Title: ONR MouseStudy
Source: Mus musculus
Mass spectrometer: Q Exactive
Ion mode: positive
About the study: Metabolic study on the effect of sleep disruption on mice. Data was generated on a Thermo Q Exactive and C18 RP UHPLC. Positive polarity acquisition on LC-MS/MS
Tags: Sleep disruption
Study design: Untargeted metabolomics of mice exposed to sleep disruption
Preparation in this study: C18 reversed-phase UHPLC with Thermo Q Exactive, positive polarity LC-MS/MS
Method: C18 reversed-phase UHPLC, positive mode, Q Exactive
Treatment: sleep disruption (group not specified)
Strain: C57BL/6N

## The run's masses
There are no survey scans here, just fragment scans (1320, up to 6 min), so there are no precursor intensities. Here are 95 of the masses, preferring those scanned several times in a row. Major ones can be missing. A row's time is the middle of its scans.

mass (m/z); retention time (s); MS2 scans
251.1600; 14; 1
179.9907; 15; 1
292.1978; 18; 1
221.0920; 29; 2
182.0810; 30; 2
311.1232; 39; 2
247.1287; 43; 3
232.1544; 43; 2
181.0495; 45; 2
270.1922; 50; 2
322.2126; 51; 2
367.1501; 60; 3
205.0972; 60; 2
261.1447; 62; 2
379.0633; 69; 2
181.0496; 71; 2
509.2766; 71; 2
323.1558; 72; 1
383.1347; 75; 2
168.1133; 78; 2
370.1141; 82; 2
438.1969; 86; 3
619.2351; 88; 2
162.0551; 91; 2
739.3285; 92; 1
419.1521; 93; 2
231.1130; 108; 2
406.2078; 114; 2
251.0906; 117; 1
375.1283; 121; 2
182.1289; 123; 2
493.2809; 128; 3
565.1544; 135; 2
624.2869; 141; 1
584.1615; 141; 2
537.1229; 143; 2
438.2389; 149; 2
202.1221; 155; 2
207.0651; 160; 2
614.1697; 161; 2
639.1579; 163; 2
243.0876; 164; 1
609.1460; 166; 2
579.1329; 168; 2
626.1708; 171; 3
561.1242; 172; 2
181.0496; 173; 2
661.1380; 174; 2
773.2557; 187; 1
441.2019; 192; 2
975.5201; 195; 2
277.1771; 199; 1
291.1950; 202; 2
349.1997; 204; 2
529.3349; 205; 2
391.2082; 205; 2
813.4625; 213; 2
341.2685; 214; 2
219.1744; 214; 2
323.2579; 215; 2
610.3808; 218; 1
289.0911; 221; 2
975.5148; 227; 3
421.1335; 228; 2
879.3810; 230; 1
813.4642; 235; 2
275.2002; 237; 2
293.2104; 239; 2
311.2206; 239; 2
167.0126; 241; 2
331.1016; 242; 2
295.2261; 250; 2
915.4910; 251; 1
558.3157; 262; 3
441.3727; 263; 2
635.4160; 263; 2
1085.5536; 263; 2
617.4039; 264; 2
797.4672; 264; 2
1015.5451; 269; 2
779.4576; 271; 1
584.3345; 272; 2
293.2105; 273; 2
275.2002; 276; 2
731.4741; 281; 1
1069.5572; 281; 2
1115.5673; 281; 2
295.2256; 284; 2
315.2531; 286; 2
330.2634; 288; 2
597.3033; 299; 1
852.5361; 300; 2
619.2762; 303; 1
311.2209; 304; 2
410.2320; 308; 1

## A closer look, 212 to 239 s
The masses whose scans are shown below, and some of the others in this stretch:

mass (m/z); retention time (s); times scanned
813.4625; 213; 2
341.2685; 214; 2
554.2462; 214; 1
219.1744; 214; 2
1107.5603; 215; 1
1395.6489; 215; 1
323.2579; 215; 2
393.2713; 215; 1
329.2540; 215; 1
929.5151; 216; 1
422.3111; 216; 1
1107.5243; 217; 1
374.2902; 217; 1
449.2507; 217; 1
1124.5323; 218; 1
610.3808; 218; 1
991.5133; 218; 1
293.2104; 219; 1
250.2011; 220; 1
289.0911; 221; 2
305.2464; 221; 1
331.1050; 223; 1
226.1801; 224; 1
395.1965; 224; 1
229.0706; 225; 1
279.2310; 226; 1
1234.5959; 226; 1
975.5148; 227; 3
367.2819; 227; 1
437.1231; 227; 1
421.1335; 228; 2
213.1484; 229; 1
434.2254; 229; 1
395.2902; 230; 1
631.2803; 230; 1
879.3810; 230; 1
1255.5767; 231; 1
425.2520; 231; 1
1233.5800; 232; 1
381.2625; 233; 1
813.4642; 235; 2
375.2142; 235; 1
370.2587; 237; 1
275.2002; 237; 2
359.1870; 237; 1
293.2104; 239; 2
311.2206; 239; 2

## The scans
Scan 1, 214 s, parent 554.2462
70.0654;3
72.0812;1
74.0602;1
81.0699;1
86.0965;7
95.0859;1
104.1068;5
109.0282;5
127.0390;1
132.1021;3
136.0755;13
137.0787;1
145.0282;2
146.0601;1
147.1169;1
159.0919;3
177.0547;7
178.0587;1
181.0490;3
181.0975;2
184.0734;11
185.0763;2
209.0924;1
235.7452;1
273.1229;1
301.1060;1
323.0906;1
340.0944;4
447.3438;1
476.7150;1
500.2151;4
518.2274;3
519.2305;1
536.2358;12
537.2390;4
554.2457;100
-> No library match. Tentative formulas, best first: C27H37N3NaO8+ 0.10. Precursor loses H2O to 536.2358, 2 H2O to 518.2274, 3 H2O to 500.2151. Small ions: 159.0919 C10H11N2+, 147.1169 C11H15+, 132.1021 C6H14NO2+, 104.1068 C5H14NO+, 95.0859 C7H11+, 86.0965 C5H12N+, 81.0699 C6H9+, 74.0602 C3H8NO+, 72.0812 C4H10N+, 70.0654 C4H8N+. Commonly read as 159.0919 (tryptophan immonium), 104.1068 (choline), 70.0654 (proline immonium), though other structures fit.

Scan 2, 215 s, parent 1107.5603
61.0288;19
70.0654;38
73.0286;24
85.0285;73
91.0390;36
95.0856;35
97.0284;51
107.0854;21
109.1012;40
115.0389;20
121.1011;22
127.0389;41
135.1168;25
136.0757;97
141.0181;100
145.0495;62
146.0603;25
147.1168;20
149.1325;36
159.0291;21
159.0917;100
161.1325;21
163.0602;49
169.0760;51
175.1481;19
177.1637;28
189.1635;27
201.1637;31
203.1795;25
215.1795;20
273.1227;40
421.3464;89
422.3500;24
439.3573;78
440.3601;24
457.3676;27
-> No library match. Formula: undetermined. Small ions: 161.1325 C12H17+, 159.0917 C10H11N2+, 149.1325 C11H17+, 147.1168 C11H15+, 135.1168 C10H15+, 121.1011 C9H13+, 115.0389 C5H7O3+, 109.1012 C8H13+, 107.0854 C8H11+, 95.0856 C7H11+, 91.0390 C3H7O3+, 85.0285 C4H5O2+, 73.0286 C3H5O2+, 70.0654 C4H8N+, 61.0288 C2H5O2+. Commonly read as 159.0917 (tryptophan immonium), 70.0654 (proline immonium), though other structures fit.

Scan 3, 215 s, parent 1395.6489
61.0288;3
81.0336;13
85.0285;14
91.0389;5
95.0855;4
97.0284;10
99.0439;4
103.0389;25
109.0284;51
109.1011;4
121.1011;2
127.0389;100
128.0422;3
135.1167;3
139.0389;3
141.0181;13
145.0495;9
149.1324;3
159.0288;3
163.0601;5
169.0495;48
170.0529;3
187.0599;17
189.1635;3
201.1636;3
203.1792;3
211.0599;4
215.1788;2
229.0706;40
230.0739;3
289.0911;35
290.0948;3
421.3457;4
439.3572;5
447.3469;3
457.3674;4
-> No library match. Formula: undetermined. Small ions: 103.0389 C4H7O3+, 85.0285 C4H5O2+.

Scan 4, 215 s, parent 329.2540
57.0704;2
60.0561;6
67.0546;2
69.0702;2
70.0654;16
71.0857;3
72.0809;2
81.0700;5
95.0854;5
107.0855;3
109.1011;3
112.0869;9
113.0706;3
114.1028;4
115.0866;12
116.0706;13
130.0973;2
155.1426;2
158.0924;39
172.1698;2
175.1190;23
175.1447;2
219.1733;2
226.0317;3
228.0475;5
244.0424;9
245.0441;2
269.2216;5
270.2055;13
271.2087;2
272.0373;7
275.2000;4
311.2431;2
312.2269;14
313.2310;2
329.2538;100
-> Level 3: C16H32N4O3 | [M+H]+ | C10:0 N-Acyl Arginine or isomer | CCCCCCCCCC(=O)NC(CCCN=C(N)N)C(=O)O.
Assigned peaks: 329.2538 C16H33N4O3+ precursor; 312.2269 C16H30N3O3+; 311.2431 C16H31N4O2+; 270.2055 C15H28NO3+; 269.2216 C15H29N2O2+; 175.1190 C6H15N4O2+; 172.1698 C10H22NO+; 158.0924 C6H12N3O2+; 155.1426 C10H19O+; 130.0973 C5H12N3O+; 116.0706 C5H10NO2+; 115.0866 C5H11N2O+; 114.1028 C5H12N3+; 113.0706 C5H9N2O+; 112.0869 C5H10N3+; 95.0854 C7H11+; 81.0700 C6H9+; 72.0809 C4H10N+; 71.0857 C5H11+; 70.0654 C4H8N+; 57.0704 C4H9+

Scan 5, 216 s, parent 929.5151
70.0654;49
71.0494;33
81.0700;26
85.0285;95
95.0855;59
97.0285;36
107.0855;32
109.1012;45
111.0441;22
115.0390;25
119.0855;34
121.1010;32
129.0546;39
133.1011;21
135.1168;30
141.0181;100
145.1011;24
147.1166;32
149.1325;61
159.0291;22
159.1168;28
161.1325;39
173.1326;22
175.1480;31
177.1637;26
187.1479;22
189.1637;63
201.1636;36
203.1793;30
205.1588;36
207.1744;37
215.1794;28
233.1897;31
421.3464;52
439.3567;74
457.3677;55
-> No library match. Formula: undetermined. Small ions: 173.1326 C13H17+, 161.1325 C12H17+, 159.1168 C12H15+, 149.1325 C11H17+, 147.1166 C11H15+, 145.1011 C11H13+, 135.1168 C10H15+, 133.1011 C10H13+, 121.1010 C9H13+, 119.0855 C9H11+, 115.0390 C5H7O3+, 109.1012 C8H13+, 107.0855 C8H11+, 95.0855 C7H11+, 85.0285 C4H5O2+, 81.0700 C6H9+, 71.0494 C4H7O+, 70.0654 C4H8N+. Commonly read as 70.0654 (proline immonium), though other structures fit.

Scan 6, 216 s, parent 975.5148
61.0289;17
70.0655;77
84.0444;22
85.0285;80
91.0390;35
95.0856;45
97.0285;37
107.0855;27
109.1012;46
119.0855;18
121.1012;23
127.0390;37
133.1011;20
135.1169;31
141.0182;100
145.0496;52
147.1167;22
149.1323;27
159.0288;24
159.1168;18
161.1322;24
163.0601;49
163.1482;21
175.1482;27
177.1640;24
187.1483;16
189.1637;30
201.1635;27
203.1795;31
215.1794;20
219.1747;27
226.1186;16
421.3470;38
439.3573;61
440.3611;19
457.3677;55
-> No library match. Formula: undetermined. Small ions: 163.1482 C12H19+, 161.1322 C12H17+, 159.1168 C12H15+, 149.1323 C11H17+, 147.1167 C11H15+, 135.1169 C10H15+, 133.1011 C10H13+, 121.1012 C9H13+, 119.0855 C9H11+, 109.1012 C8H13+, 107.0855 C8H11+, 95.0856 C7H11+, 91.0390 C3H7O3+, 85.0285 C4H5O2+, 84.0444 C4H6NO+, 70.0655 C4H8N+, 61.0289 C2H5O2+. Commonly read as 84.0444 (glutamate or glutamine fragment), 70.0655 (proline immonium), though other structures fit.

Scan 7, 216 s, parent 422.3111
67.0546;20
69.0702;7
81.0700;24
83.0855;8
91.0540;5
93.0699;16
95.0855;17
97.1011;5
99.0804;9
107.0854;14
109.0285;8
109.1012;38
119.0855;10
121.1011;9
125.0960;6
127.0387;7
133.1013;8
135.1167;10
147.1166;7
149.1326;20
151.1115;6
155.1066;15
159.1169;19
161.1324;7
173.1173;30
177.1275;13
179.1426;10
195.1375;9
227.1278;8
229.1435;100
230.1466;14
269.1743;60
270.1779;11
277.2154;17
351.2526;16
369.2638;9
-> Probably MG 18:1;O3, C21H40O7, as [M+NH4]+.
Assigned peaks: 369.2638 C21H37O5+; 351.2526 C21H35O4+; 277.2154 C18H29O2+; 229.1435 C12H21O4+; 227.1278 C12H19O4+; 195.1375 C12H19O2+; 179.1426 C12H19O+; 177.1275 C12H17O+; 173.1173 C9H17O3+; 161.1324 C12H17+; 159.1169 C12H15+; 155.1066 C9H15O2+; 151.1115 C10H15O+; 149.1326 C11H17+; 147.1166 C11H15+; 135.1167 C10H15+; 133.1013 C10H13+; 127.0387 C6H7O3+; 125.0960 C8H13O+; 121.1011 C9H13+; 119.0855 C9H11+; 109.1012 C8H13+; 109.0285 C6H5O2+; 107.0854 C8H11+; 99.0804 C6H11O+; 97.1011 C7H13+; 95.0855 C7H11+; 93.0699 C7H9+; 91.0540 C7H7+; 83.0855 C6H11+; 81.0700 C6H9+; 69.0702 C5H9+; 67.0546 C5H7+

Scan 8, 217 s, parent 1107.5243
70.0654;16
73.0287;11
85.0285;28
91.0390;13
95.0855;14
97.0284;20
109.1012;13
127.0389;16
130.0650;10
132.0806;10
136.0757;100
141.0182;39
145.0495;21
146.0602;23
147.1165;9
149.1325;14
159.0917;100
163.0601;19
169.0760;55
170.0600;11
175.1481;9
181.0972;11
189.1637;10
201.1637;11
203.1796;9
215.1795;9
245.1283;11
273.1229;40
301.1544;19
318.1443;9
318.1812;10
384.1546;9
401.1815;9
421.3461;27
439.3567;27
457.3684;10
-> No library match. Formula: undetermined. Small ions: 159.0917 C10H11N2+, 149.1325 C11H17+, 147.1165 C11H15+, 132.0806 C9H10N+, 130.0650 C9H8N+, 109.1012 C8H13+, 95.0855 C7H11+, 91.0390 C3H7O3+, 85.0285 C4H5O2+, 73.0287 C3H5O2+, 70.0654 C4H8N+. Commonly read as 159.0917 (tryptophan immonium), 70.0654 (proline immonium), though other structures fit.

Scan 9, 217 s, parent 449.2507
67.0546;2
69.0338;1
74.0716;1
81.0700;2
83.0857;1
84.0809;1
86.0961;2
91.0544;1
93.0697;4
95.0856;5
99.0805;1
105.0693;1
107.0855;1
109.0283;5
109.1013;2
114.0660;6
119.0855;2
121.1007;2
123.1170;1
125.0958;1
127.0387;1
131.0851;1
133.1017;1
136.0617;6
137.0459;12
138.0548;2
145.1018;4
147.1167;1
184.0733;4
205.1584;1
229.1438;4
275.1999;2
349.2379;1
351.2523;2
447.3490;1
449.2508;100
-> Comes out with scan 7, and the two masses fit one molecule, C21H40O7, as [M+NH4]+ there and [M+2Na-H]+ here. Without that clue: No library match. Formula: undetermined. Small ions: 147.1167 C11H15+, 145.1018 C11H13+, 133.1017 C10H13+, 131.0851 C10H11+, 123.1170 C9H15+, 121.1007 C9H13+, 119.0855 C9H11+, 109.1013 C8H13+, 107.0855 C8H11+, 105.0693 C8H9+, 95.0856 C7H11+, 93.0697 C7H9+, 91.0544 C7H7+, 86.0961 C5H12N+, 84.0809 C5H10N+, 83.0857 C6H11+, 81.0700 C6H9+, 74.0716 C2H8N3+, 69.0338 C4H5O+, 67.0546 C5H7+.

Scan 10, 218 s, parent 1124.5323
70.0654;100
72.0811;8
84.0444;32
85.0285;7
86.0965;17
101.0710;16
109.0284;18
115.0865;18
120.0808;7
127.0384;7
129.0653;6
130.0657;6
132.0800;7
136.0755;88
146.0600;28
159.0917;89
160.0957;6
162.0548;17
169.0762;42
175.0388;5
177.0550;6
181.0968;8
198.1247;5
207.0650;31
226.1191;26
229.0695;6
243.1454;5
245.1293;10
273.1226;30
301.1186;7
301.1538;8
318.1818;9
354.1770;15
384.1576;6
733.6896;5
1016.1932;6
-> Best ion formula, uncertain: C56H74N11O14+. Another ion of the same compound would help confirm this.
Assigned peaks: 318.1818 C17H24N3O3+; 273.1226 C15H17N2O3+; 245.1293 C14H17N2O2+; 243.1454 C10H19N4O3+; 226.1191 C10H16N3O3+; 207.0650 C11H11O4+; 198.1247 C9H16N3O2+; 181.0968 C9H13N2O2+; 177.0550 C10H9O3+; 175.0388 C10H7O3+; 169.0762 C11H9N2+; 162.0548 C9H8NO2+; 159.0917 C10H11N2+; 146.0600 C9H8NO+; 136.0755 C8H10NO+; 132.0800 C9H10N+; 130.0657 C9H8N+; 129.0653 C5H9N2O2+; 127.0384 C6H7O3+; 120.0808 C8H10N+; 115.0865 C5H11N2O+; 109.0284 C6H5O2+; 101.0710 C4H9N2O+; 86.0965 C5H12N+; 85.0285 C4H5O2+; 84.0444 C4H6NO+; 72.0811 C4H10N+; 70.0654 C4H8N+

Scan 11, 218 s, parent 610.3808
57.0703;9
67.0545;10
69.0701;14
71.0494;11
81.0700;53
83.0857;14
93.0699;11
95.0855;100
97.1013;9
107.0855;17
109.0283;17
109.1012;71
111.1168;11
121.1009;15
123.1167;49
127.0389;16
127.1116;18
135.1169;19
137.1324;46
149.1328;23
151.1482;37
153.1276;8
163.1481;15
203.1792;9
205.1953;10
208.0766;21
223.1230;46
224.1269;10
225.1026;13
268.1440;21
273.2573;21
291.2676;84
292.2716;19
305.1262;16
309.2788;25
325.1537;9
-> Ion formula C29H56NO12+; adduct and structure open.
Assigned peaks: 309.2788 C20H37O2+; 305.1262 C16H19NO5+•; 291.2676 C20H35O+; 273.2573 C20H33+; 208.0766 C14H10NO+; 205.1953 C15H25+; 203.1792 C15H23+; 163.1481 C12H19+; 153.1276 C10H17O+; 151.1482 C11H19+; 149.1328 C11H17+; 137.1324 C10H17+; 135.1169 C10H15+; 127.1116 C8H15O+; 127.0389 C6H7O3+; 123.1167 C9H15+; 121.1009 C9H13+; 111.1168 C8H15+; 109.1012 C8H13+; 109.0283 C6H5O2+; 107.0855 C8H11+; 97.1013 C7H13+; 95.0855 C7H11+; 93.0699 C7H9+; 83.0857 C6H11+; 81.0700 C6H9+; 71.0494 C4H7O+; 69.0701 C5H9+; 67.0545 C5H7+; 57.0703 C4H9+

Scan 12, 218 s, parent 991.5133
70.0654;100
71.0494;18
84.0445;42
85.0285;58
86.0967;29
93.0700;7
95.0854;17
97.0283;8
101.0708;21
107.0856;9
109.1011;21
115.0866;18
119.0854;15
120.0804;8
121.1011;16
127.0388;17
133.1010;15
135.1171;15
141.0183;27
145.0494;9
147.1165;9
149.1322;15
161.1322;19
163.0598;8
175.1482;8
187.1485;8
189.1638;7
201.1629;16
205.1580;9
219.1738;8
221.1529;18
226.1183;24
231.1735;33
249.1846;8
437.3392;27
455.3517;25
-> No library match. Formula: undetermined. Small ions: 161.1322 C12H17+, 149.1322 C11H17+, 147.1165 C11H15+, 135.1171 C10H15+, 133.1010 C10H13+, 121.1011 C9H13+, 120.0804 C8H10N+, 119.0854 C9H11+, 115.0866 C5H11N2O+, 109.1011 C8H13+, 107.0856 C8H11+, 101.0708 C4H9N2O+, 95.0854 C7H11+, 93.0700 C7H9+, 86.0967 C5H12N+, 85.0285 C4H5O2+, 84.0445 C4H6NO+, 71.0494 C4H7O+, 70.0654 C4H8N+. Commonly read as 86.0967 (leucine or isoleucine immonium), 84.0445 (glutamate or glutamine fragment), 70.0654 (proline immonium), though other structures fit.

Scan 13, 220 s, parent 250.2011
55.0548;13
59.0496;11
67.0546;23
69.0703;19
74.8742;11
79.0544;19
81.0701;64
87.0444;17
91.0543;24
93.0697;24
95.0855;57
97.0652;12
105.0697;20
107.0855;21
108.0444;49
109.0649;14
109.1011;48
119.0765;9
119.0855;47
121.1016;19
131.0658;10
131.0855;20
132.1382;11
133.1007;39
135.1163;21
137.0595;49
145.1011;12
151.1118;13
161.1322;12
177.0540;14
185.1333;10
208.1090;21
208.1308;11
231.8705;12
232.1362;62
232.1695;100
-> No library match. Formula: undetermined. Small ions: 132.1382 C7H18NO+, 59.0496 C3H7O+.

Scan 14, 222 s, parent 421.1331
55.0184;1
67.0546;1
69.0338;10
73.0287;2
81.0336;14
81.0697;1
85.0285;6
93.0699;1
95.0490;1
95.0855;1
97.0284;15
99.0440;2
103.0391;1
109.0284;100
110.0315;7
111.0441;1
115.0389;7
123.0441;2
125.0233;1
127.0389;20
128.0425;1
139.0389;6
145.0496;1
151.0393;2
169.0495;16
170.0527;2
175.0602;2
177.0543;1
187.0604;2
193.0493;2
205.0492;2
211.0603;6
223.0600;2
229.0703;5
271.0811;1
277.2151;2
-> Ion formula C17H25O12+; adduct and structure open.
Structure candidates for C17H24O12 [M+H]+, most likely first: 0.06 CC(=O)OCC1OC(OCCC(=O)O)C(OC(C)=O)C(OC(C)=O)C1OC(C)=O; 0.05 COC(=O)COC1OC(COC(C)=O)C(OC(C)=O)C(OC(C)=O)C1OC(C)=O; 0.89 something else
Assigned peaks: 229.0703 C10H13O6+; 211.0603 C10H11O5+; 169.0495 C8H9O4+; 139.0389 C7H7O3+; 127.0389 C6H7O3+; 115.0389 C5H7O3+; 109.0284 C6H5O2+; 97.0284 C5H5O2+; 85.0285 C4H5O2+; 81.0336 C5H5O+; 69.0338 C4H5O+

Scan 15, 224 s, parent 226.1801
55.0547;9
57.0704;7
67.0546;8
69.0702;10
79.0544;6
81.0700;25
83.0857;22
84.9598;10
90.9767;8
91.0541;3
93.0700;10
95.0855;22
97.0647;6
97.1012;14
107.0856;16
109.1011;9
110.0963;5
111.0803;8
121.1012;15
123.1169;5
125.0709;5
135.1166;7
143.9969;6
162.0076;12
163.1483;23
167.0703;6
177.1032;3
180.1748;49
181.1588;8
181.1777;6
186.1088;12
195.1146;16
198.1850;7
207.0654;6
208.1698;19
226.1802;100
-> Ion formula C13H24NO2+; adduct and structure open.
Assigned peaks: 226.1802 C13H24NO2+ precursor; 208.1698 C13H22NO+; 198.1850 C12H24NO+; 181.1588 C12H21O+; 180.1748 C12H22N+; 163.1483 C12H19+; 135.1166 C10H15+; 123.1169 C9H15+; 121.1012 C9H13+; 111.0803 C7H11O+; 110.0963 C7H12N+; 109.1011 C8H13+; 107.0856 C8H11+; 97.1012 C7H13+; 97.0647 C6H9O+; 95.0855 C7H11+; 93.0700 C7H9+; 91.0541 C7H7+; 83.0857 C6H11+; 81.0700 C6H9+; 79.0544 C6H7+; 69.0702 C5H9+; 67.0546 C5H7+; 57.0704 C4H9+; 55.0547 C4H7+

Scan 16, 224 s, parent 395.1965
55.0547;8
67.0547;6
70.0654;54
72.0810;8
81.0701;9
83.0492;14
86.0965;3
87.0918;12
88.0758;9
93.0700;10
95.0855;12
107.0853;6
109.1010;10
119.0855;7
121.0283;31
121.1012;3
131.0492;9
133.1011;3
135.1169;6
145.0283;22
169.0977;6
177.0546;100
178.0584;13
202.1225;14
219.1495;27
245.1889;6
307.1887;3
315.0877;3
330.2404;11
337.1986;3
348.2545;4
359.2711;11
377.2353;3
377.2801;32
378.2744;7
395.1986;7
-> C23H27N2O4+; most likely C23H26N2O4 as [M+H]+. No structure assigned. Likely class: Cinnamic acids and derivatives.
Structure candidates for C23H26N2O4 [M+H]+, most likely first: 0.11 COc1cc(C=CC(=O)NCCCCNC(=O)C=Cc2ccccc2)ccc1O (in silico); 0.06 COc1cc(C=CC(=O)N(CCCCN)C(=O)C=Cc2ccccc2)ccc1O (in silico); 0.83 something else
Assigned peaks: 395.1986 C23H27N2O4+ precursor; 219.1495 C13H19N2O+; 202.1225 C13H16NO+; 177.0546 C10H9O3+; 169.0977 C8H13N2O2+; 145.0283 C9H5O2+; 135.1169 C10H15+; 131.0492 C9H7O+; 121.0283 C7H5O2+; 119.0855 C9H11+; 109.1010 C8H13+; 107.0853 C8H11+; 95.0855 C7H11+; 93.0700 C7H9+; 88.0758 C4H10NO+; 87.0918 C4H11N2+; 83.0492 C5H7O+; 81.0701 C6H9+; 72.0810 C4H10N+; 70.0654 C4H8N+; 67.0547 C5H7+; 55.0547 C4H7+

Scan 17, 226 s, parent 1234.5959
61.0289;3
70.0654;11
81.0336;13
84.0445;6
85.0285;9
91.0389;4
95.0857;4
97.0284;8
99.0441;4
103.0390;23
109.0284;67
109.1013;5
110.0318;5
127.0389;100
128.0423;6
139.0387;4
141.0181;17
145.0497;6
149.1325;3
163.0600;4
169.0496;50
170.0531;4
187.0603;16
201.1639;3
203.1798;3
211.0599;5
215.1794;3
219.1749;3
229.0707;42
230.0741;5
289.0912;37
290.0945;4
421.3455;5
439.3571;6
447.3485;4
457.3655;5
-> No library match. Formula: undetermined. Small ions: 103.0390 C4H7O3+, 85.0285 C4H5O2+, 84.0445 C4H6NO+, 70.0654 C4H8N+.

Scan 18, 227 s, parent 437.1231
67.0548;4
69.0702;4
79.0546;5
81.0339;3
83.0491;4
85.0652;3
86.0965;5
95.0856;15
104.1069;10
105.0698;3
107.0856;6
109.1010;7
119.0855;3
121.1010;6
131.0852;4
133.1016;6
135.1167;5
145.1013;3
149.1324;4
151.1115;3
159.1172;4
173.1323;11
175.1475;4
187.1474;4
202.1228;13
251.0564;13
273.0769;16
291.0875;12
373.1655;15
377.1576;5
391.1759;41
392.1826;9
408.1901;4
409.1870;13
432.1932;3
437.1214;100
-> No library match. Formula: undetermined. Small ions: 173.1323 C13H17+, 159.1172 C12H15+, 149.1324 C11H17+, 145.1013 C11H13+, 135.1167 C10H15+, 133.1016 C10H13+, 131.0852 C10H11+, 121.1010 C9H13+, 119.0855 C9H11+, 109.1010 C8H13+, 107.0856 C8H11+, 105.0698 C8H9+, 104.1069 C5H14NO+, 95.0856 C7H11+, 86.0965 C5H12N+, 85.0652 C5H9O+, 81.0339 C5H5O+, 79.0546 C6H7+, 69.0702 C5H9+, 67.0548 C5H7+. Commonly read as 104.1069 (choline), though other structures fit.

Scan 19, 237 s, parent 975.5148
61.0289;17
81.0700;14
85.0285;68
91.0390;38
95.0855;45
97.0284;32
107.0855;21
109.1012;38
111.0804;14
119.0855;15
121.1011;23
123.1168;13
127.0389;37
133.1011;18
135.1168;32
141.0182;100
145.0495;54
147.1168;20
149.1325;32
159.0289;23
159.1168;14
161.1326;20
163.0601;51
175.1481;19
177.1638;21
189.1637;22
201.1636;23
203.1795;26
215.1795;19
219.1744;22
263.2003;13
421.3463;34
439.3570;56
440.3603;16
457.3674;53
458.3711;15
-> Ion formula C48H79O20+; adduct and structure open.
Assigned peaks: 457.3674 C30H49O3+; 439.3570 C30H47O2+; 421.3463 C30H45O+; 263.2003 C17H27O2+; 219.1744 C15H23O+; 215.1795 C16H23+; 203.1795 C15H23+; 201.1636 C15H21+; 189.1637 C14H21+; 177.1638 C13H21+; 175.1481 C13H19+; 163.0601 C6H11O5+; 161.1326 C12H17+; 159.1168 C12H15+; 159.0289 C6H7O5+; 149.1325 C11H17+; 147.1168 C11H15+; 145.0495 C6H9O4+; 141.0182 C6H5O4+; 135.1168 C10H15+; 133.1011 C10H13+; 127.0389 C6H7O3+; 123.1168 C9H15+; 121.1011 C9H13+; 119.0855 C9H11+; 111.0804 C7H11O+; 109.1012 C8H13+; 107.0855 C8H11+; 97.0284 C5H5O2+; 95.0855 C7H11+; 91.0390 C3H7O3+; 85.0285 C4H5O2+; 81.0700 C6H9+; 61.0289 C2H5O2+

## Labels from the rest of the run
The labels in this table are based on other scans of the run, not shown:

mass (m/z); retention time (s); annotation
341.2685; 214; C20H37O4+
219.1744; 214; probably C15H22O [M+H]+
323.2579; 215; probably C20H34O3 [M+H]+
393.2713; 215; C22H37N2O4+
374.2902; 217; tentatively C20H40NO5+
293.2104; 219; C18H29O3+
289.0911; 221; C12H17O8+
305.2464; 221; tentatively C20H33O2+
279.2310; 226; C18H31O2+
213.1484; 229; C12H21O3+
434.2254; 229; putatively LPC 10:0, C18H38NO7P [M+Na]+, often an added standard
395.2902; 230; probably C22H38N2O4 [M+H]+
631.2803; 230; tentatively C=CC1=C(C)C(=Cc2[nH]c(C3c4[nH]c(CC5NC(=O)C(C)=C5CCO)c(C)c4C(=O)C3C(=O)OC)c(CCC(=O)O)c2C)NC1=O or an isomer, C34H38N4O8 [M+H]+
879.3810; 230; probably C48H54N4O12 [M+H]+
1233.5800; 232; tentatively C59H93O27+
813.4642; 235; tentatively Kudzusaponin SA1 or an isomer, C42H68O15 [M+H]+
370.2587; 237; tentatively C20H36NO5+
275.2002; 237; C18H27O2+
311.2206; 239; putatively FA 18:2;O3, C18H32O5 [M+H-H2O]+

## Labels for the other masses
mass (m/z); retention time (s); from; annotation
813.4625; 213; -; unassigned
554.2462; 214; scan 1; unassigned
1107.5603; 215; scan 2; unassigned
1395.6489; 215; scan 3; unassigned
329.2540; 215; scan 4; tentatively C10:0 N-Acyl Arginine or an isomer, C16H32N4O3 [M+H]+
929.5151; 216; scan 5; unassigned
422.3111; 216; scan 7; likely MG 18:1;O3, C21H40O7 [M+NH4]+
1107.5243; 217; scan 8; unassigned
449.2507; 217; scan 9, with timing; probably [M+2Na-H]+ of the molecule that gives 422.3111 (likely MG 18:1;O3)
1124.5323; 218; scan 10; tentatively C56H74N11O14+
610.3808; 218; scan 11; C29H56NO12+
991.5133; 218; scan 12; unassigned
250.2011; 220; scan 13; unassigned
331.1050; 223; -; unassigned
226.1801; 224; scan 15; C13H24NO2+
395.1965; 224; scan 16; probably C23H26N2O4 [M+H]+
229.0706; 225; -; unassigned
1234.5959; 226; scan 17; unassigned
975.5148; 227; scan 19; C48H79O20+
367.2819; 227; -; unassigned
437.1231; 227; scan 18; unassigned
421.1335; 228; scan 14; C17H25O12+
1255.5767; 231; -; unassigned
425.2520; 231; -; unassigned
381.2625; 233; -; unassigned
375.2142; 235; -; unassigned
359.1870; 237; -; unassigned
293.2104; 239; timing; probably [M+H-2H2O]+ of the molecule that gives 311.2206 (putatively FA 18:2;O3)

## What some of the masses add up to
- At 216 s, 2 masses probably come from one molecule, likely MG 18:1;O3 (C21H40O7): 422.3111 [M+NH4]+ and 449.2507 [M+2Na-H]+.
- At 239 s, 2 masses probably come from one molecule, putatively FA 18:2;O3 (C18H32O5): 311.2206 [M+H-H2O]+ and 293.2104 [M+H-2H2O]+.